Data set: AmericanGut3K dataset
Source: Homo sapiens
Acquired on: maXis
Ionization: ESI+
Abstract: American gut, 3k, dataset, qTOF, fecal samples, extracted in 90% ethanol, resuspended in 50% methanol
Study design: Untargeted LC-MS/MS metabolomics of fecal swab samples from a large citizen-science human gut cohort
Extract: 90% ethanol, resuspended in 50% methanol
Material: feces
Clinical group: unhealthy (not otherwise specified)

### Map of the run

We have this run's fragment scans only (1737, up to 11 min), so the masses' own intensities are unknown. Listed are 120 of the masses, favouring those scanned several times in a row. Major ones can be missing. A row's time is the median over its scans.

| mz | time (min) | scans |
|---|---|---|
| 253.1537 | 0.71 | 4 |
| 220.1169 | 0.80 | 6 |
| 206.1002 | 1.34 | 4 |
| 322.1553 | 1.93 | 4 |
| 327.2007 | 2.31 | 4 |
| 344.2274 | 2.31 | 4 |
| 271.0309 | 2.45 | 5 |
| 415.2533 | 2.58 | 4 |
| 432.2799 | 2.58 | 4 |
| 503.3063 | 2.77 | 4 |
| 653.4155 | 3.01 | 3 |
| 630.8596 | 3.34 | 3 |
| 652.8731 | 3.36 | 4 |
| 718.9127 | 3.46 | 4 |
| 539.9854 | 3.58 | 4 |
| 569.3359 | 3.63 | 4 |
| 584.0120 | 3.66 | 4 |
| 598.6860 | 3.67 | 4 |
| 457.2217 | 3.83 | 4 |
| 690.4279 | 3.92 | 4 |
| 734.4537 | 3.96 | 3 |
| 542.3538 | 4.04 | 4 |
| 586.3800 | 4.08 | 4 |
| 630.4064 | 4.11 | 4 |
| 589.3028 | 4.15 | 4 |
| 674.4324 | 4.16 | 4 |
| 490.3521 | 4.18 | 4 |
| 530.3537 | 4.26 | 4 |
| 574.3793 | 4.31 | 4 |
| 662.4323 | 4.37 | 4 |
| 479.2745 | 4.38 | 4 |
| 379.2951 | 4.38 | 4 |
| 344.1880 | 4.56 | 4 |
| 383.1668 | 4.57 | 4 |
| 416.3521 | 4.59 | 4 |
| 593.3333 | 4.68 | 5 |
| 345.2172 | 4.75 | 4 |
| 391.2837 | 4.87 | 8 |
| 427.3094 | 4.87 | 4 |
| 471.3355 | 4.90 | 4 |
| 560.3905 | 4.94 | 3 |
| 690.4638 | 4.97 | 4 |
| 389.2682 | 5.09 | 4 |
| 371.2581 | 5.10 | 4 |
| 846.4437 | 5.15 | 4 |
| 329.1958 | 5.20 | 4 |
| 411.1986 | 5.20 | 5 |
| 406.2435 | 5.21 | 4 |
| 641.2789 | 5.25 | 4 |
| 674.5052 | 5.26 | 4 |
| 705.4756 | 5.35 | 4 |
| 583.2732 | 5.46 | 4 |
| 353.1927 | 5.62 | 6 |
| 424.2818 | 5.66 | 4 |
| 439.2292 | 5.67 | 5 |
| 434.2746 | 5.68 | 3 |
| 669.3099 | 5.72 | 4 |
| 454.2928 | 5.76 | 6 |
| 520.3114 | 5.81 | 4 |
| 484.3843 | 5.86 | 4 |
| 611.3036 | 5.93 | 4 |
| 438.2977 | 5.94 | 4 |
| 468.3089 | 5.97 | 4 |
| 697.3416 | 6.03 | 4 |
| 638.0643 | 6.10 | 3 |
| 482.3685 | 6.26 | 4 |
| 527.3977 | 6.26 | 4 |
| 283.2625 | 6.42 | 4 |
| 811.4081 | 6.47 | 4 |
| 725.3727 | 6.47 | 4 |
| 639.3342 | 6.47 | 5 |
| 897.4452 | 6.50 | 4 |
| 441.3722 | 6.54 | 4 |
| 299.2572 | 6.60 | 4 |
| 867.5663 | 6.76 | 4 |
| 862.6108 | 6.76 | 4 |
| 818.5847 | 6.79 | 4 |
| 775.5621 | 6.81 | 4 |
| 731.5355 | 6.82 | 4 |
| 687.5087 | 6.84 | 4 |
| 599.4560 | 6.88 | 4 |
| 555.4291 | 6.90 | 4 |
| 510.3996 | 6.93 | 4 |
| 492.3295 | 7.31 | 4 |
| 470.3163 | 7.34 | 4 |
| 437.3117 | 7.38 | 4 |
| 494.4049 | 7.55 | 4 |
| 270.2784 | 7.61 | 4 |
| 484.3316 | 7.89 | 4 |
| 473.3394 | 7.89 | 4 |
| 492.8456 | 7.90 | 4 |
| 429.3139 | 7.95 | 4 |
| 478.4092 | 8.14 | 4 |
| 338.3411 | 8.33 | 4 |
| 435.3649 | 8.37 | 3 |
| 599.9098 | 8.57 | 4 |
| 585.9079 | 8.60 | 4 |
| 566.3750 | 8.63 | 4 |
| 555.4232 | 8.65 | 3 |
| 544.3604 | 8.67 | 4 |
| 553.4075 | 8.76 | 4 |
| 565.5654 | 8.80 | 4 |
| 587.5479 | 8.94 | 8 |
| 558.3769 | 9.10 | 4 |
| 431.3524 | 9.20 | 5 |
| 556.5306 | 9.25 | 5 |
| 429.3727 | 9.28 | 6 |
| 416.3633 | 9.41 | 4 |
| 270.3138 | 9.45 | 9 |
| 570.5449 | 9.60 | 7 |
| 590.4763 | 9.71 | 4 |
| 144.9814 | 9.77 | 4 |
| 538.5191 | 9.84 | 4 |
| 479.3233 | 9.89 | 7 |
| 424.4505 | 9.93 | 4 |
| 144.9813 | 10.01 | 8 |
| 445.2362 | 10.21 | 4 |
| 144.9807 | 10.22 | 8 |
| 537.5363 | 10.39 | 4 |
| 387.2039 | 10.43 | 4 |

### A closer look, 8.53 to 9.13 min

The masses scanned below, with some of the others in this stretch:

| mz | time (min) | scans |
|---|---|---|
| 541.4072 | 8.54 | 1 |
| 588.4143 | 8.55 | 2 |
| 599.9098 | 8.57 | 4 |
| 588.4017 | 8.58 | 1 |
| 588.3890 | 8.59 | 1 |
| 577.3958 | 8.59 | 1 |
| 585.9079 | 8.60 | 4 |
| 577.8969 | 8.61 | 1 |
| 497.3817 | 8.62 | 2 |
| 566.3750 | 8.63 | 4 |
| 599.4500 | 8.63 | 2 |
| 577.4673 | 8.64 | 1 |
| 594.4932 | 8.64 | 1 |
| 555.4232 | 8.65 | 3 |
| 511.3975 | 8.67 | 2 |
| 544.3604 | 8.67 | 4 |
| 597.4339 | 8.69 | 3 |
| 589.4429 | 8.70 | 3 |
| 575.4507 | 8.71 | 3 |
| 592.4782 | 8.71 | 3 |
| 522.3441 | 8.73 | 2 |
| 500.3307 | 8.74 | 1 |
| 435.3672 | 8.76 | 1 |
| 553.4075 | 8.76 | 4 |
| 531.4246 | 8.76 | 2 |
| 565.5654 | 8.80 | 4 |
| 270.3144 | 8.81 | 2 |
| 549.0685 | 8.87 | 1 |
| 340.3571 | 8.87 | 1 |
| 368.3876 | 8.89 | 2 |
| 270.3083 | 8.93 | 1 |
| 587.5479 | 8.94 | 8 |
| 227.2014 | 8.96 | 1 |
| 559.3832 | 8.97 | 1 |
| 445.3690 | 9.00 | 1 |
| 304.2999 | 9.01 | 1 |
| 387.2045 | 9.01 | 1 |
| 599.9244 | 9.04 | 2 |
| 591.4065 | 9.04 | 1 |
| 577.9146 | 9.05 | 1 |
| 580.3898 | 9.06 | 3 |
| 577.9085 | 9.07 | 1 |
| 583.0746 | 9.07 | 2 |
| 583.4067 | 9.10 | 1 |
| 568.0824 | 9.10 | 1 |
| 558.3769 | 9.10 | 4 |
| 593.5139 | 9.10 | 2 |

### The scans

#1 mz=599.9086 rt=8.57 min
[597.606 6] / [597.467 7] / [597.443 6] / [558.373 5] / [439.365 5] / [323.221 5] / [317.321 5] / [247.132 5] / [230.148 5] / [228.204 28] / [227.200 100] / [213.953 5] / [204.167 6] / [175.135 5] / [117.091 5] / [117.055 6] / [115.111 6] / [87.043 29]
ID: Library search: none. No formula scored well. Small ions: 117.055 C5H9O3+, 87.043 C4H7O2+.

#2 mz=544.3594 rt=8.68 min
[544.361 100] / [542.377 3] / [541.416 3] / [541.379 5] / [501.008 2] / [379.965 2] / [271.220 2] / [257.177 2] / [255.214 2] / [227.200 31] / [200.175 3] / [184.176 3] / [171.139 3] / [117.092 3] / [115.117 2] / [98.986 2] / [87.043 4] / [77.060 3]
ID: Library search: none. No formula scored well. Small ions: 171.139 C10H19O2+, 87.043 C4H7O2+, 77.060 C3H9O2+.

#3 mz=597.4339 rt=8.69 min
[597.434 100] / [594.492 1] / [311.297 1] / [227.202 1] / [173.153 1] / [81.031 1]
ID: Ion formula probably C32H62NaO8+. Another ion of the same compound would help confirm this.

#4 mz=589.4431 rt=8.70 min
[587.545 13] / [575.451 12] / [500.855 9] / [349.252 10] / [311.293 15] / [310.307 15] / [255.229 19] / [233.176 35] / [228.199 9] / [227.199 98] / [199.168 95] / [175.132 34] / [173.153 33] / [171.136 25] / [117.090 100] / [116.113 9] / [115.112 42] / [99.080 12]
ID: Ion formula probably C36H61O6+. This scan alone may not settle the call.

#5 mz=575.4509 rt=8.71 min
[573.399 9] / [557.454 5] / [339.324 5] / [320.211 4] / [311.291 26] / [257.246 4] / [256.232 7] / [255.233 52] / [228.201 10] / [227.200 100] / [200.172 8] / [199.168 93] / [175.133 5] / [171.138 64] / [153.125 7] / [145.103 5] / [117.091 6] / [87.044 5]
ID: Fragment formulas: 227.200 C14H27O2+, 199.168 C12H23O2+, 171.138 C10H19O2+. [M+H]+ of C32H62O8; a weak lead is CCCCCCCCCCCC(=O)OCCOCCOCCOCCOCCOC(=O)CCCCCCCCC or something close to it. Class: Glycerolipids.

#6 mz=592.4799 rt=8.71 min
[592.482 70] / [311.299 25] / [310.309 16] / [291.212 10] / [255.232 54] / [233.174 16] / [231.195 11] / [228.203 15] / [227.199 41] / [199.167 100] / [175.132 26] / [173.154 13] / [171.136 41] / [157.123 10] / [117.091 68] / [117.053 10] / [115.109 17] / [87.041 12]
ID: Comes out with scan 5, and the two masses fit one molecule, C32H62O8, as [M+H]+ there and [M+NH4]+ here. Without that clue: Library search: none. No formula scored well. Small ions: 173.154 C10H21O2+, 157.123 C9H17O2+, 117.053 C5H9O3+.

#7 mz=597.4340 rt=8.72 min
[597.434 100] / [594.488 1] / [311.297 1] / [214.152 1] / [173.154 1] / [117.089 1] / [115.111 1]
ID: Appears at about the same time as scan 5, and the two masses fit one molecule, C32H62O8, as [M+H]+ there and [M+Na]+ here. That would make the ion C32H62NaO8+.

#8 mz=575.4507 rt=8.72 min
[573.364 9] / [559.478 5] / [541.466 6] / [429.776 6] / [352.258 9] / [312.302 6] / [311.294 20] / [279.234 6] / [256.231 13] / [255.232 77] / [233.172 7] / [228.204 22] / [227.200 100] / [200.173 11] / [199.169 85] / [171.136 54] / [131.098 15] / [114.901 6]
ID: The ion is C32H63O8+. This scan alone may not settle the call.
Possible structures for C32H62O8 [M+H]+ (probability):
CCCCCCCCCCCC(=O)OCCOCCOCCOCCOCCOC(=O)CCCCCCCCC, p=0.10
something else, p=0.90

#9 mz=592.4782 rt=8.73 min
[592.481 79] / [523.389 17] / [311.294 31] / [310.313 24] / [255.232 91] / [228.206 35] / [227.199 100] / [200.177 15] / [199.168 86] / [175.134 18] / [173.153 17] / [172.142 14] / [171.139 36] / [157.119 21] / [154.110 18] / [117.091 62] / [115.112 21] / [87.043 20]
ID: Appears at about the same time as scan 5, and the two masses fit one molecule, C32H62O8, as [M+H]+ there and [M+NH4]+ here. So this ion is probably C32H66NO8+.

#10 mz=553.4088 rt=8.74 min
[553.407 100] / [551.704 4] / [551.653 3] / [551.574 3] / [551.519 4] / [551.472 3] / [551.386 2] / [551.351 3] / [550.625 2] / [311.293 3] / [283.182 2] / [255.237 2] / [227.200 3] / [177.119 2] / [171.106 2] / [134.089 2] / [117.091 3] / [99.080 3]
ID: Ion formula probably C30H58NaO7+. Another ion of the same compound would help confirm this.

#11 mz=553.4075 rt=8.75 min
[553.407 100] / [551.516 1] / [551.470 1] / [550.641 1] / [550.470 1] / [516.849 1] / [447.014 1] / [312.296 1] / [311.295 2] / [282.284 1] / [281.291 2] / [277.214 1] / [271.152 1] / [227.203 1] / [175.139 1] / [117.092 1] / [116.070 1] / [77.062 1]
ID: Ion formula probably C30H58NaO7+. Another ion of the same compound would help confirm this.

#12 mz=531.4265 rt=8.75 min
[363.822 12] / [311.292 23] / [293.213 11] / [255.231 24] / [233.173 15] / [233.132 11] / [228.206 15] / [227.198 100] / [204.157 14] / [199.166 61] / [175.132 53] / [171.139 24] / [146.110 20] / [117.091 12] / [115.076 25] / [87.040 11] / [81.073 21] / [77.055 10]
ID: Assigned ions: 175.132 C9H19O3+, 115.076 C6H11O2+. Ion formula probably C30H59O7+.

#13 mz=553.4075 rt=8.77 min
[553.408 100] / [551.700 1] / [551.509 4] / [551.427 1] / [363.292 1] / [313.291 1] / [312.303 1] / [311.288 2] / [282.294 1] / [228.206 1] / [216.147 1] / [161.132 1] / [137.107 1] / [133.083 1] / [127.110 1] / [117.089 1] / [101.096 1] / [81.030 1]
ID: Ion formula probably C30H58NaO7+. Another ion of the same compound would help confirm this.

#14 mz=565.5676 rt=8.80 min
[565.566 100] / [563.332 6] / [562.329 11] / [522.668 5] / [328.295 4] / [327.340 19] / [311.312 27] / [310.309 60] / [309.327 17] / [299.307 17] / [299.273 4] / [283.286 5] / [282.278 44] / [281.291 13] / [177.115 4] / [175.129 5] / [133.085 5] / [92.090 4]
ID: Ion formula probably C36H73N2O2+.
Possible structures for C36H72N2O2 [M+H]+ (probability):
N-[2-(hexadecanoylamino)ethyl]octadecanamide, CCCCCCCCCCCCCCCCCC(=O)NCCNC(=O)CCCCCCCCCCCCCCC, p=0.31
N-[4-(hexadecanoylamino)butyl]hexadecanamide, CCCCCCCCCCCCCCCC(=O)NCCCCNC(=O)CCCCCCCCCCCCCCC, p=0.09
something else, p=0.60

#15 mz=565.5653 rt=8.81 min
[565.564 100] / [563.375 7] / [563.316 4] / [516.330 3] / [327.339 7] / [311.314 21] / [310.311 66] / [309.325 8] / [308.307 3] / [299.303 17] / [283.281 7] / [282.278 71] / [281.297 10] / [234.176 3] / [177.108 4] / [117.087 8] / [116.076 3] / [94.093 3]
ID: Likely formula C36H72N2O2 ([M+H]+, ion C36H73N2O2+). This scan alone may not settle the call.
Possible structures for C36H72N2O2 [M+H]+ (probability):
N-[2-(hexadecanoylamino)ethyl]octadecanamide, CCCCCCCCCCCCCCCCCC(=O)NCCNC(=O)CCCCCCCCCCCCCCC, p=0.15
N-[4-(hexadecanoylamino)butyl]hexadecanamide, CCCCCCCCCCCCCCCC(=O)NCCCCNC(=O)CCCCCCCCCCCCCCC, p=0.06
something else, p=0.79

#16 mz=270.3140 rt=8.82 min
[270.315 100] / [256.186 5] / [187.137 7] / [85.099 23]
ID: Ion formula probably C18H40N+.

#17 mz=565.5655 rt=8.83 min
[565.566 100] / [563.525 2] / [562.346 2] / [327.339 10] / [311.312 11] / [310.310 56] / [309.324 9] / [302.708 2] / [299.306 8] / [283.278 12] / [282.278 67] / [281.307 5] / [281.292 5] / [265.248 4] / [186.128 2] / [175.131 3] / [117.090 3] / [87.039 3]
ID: [M+H]+ of C36H72N2O2; probably N-[2-(hexadecanoylamino)ethyl]octadecanamide, CCCCCCCCCCCCCCCCCC(=O)NCCNC(=O)CCCCCCCCCCCCCCC or a near isomer. Class: Fatty Acyls. This scan alone may not settle the call.

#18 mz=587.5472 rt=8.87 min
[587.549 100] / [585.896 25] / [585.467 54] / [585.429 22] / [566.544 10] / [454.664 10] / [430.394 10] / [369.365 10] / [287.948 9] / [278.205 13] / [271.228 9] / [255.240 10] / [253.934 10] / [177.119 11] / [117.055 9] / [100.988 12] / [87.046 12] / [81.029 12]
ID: Ion formula probably C36H72N2NaO2+. Another ion of the same compound would help confirm this.

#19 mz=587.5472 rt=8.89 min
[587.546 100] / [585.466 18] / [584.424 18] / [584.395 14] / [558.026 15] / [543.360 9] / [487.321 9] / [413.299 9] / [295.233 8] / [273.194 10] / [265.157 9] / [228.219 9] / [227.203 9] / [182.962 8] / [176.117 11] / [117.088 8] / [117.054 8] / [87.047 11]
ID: Ion formula probably C36H72N2NaO2+. Another ion of the same compound would help confirm this.

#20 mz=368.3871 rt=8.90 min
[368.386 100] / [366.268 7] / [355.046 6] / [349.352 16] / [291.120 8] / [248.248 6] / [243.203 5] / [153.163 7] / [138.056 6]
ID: Ion formula probably C24H50NO+. This scan alone may not settle the call.

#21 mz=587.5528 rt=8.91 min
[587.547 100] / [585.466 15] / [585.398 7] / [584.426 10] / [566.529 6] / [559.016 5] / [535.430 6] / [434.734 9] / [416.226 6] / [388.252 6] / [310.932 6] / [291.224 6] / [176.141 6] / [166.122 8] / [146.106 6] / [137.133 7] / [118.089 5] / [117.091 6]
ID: Ion formula probably C36H72N2NaO2+. Another ion of the same compound would help confirm this.

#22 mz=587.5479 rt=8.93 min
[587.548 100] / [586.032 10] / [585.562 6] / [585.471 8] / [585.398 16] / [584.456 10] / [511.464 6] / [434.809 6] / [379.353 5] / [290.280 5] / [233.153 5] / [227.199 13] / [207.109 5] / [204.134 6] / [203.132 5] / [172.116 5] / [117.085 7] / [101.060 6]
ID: Ion formula probably C36H72N2NaO2+. Another ion of the same compound would help confirm this.

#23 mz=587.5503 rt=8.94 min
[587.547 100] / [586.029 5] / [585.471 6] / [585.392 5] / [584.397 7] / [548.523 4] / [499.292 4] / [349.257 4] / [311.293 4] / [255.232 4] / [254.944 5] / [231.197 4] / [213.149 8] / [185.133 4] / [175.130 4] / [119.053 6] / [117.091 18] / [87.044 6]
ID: Ion formula probably C36H72N2NaO2+. Another ion of the same compound would help confirm this.

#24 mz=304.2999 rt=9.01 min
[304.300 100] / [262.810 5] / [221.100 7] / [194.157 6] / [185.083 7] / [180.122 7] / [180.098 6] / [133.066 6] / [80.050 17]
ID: [M]+ of C21H38N; a weak lead is Cetylpyridinium, CCCCCCCCCCCCCCCC[n+]1ccccc1 or something close to it.

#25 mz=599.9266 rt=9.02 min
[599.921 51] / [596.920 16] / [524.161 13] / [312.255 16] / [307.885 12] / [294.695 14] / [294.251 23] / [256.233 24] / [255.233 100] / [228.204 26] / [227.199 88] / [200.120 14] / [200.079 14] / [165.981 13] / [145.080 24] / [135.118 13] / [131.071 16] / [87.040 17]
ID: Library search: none. No formula scored well. Small ions: 131.071 C6H11O3+.

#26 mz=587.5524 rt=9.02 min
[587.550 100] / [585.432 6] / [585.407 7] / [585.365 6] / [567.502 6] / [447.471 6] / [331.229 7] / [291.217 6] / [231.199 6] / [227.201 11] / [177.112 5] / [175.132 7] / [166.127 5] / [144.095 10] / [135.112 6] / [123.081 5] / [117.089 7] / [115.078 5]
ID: Ion formula probably C36H72N2NaO2+. Another ion of the same compound would help confirm this.

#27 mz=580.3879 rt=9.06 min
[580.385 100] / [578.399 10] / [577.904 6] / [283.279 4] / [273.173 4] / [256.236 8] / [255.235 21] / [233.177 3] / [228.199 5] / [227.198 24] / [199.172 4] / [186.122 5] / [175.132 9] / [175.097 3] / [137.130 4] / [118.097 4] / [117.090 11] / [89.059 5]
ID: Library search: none. No formula scored well. Small ions: 118.097 C4H12N3O+, 89.059 C4H9O2+. Commonly read as 89.059 (polyethylene glycol unit), though other structures fit.

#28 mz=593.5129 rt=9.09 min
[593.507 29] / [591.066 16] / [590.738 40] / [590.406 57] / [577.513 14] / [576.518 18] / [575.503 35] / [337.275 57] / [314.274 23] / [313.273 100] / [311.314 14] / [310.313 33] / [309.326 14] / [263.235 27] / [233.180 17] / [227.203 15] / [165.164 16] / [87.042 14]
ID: Ion formula probably C37H69O5+.

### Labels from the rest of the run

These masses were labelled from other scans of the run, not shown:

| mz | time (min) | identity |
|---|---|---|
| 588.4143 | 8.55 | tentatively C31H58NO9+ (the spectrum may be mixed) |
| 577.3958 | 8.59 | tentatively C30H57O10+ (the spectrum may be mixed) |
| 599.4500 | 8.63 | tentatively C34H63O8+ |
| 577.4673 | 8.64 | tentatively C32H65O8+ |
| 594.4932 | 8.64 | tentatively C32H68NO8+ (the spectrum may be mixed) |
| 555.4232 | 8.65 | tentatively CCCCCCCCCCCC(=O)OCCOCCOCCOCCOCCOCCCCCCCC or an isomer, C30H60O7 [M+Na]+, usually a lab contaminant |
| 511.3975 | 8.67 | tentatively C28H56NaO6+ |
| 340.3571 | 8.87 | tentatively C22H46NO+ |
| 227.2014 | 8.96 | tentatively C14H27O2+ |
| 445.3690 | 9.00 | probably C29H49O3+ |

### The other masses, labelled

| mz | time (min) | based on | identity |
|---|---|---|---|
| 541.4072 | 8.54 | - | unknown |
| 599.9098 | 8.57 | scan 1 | unknown |
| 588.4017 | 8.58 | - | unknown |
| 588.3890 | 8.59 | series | probably a PEG-type polymer or detergent, one of a series 44.026 Da apart in neutral mass |
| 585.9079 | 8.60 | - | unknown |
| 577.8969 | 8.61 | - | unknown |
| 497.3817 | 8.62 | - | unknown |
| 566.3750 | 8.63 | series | probably a PEG-type polymer or detergent, one of a series 44.026 Da apart in neutral mass |
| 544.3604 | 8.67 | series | probably a PEG-type polymer or detergent, one of a series 44.026 Da apart in neutral mass |
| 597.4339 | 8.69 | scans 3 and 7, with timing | probably [M+Na]+ of the molecule that gives 575.4507 (C32H62O8), usually a lab contaminant |
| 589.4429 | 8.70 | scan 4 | tentatively C36H61O6+ |
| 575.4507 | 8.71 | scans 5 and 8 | tentatively CCCCCCCCCCCC(=O)OCCOCCOCCOCCOCCOC(=O)CCCCCCCCC or an isomer, C32H62O8 [M+H]+, usually a lab contaminant |
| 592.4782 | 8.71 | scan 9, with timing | probably [M+NH4]+ of the molecule that gives 575.4507 (C32H62O8), usually a lab contaminant |
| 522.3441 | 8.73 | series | probably a PEG-type polymer or detergent, one of a series 44.026 Da apart in neutral mass |
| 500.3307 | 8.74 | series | probably a PEG-type polymer or detergent, one of a series 44.026 Da apart in neutral mass |
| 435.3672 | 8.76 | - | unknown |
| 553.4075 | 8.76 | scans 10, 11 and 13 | tentatively C30H58NaO7+ |
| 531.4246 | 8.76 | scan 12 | tentatively C30H59O7+ |
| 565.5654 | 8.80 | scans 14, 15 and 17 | likely N-[2-(hexadecanoylamino)ethyl]octadecanamide or an isomer, C36H72N2O2 [M+H]+, usually a lab contaminant |
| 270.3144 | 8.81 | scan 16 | tentatively C18H40N+ |
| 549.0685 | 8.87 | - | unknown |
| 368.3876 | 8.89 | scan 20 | tentatively C24H50NO+ |
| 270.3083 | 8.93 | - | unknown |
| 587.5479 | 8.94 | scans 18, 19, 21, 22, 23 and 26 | tentatively C36H72N2NaO2+ |
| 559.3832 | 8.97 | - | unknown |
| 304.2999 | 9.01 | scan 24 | tentatively Cetylpyridinium or an isomer, C21H38N [M]+, usually a lab contaminant |
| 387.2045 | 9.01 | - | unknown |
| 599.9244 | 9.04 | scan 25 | unknown |
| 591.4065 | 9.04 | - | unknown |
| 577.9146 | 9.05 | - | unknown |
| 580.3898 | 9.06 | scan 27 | unknown |
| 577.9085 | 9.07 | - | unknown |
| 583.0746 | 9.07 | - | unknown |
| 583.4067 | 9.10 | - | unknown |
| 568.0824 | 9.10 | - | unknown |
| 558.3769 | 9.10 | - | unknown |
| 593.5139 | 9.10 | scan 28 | tentatively C37H69O5+ |

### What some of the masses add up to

- At 8.71 min, 3 masses probably come from one molecule, tentatively CCCCCCCCCCCC(=O)OCCOCCOCCOCCOCCOC(=O)CCCCCCCCC or an isomer (C32H62O8), usually a lab contaminant: 575.4507 [M+H]+, 597.4339 [M+Na]+ and 592.4782 [M+NH4]+.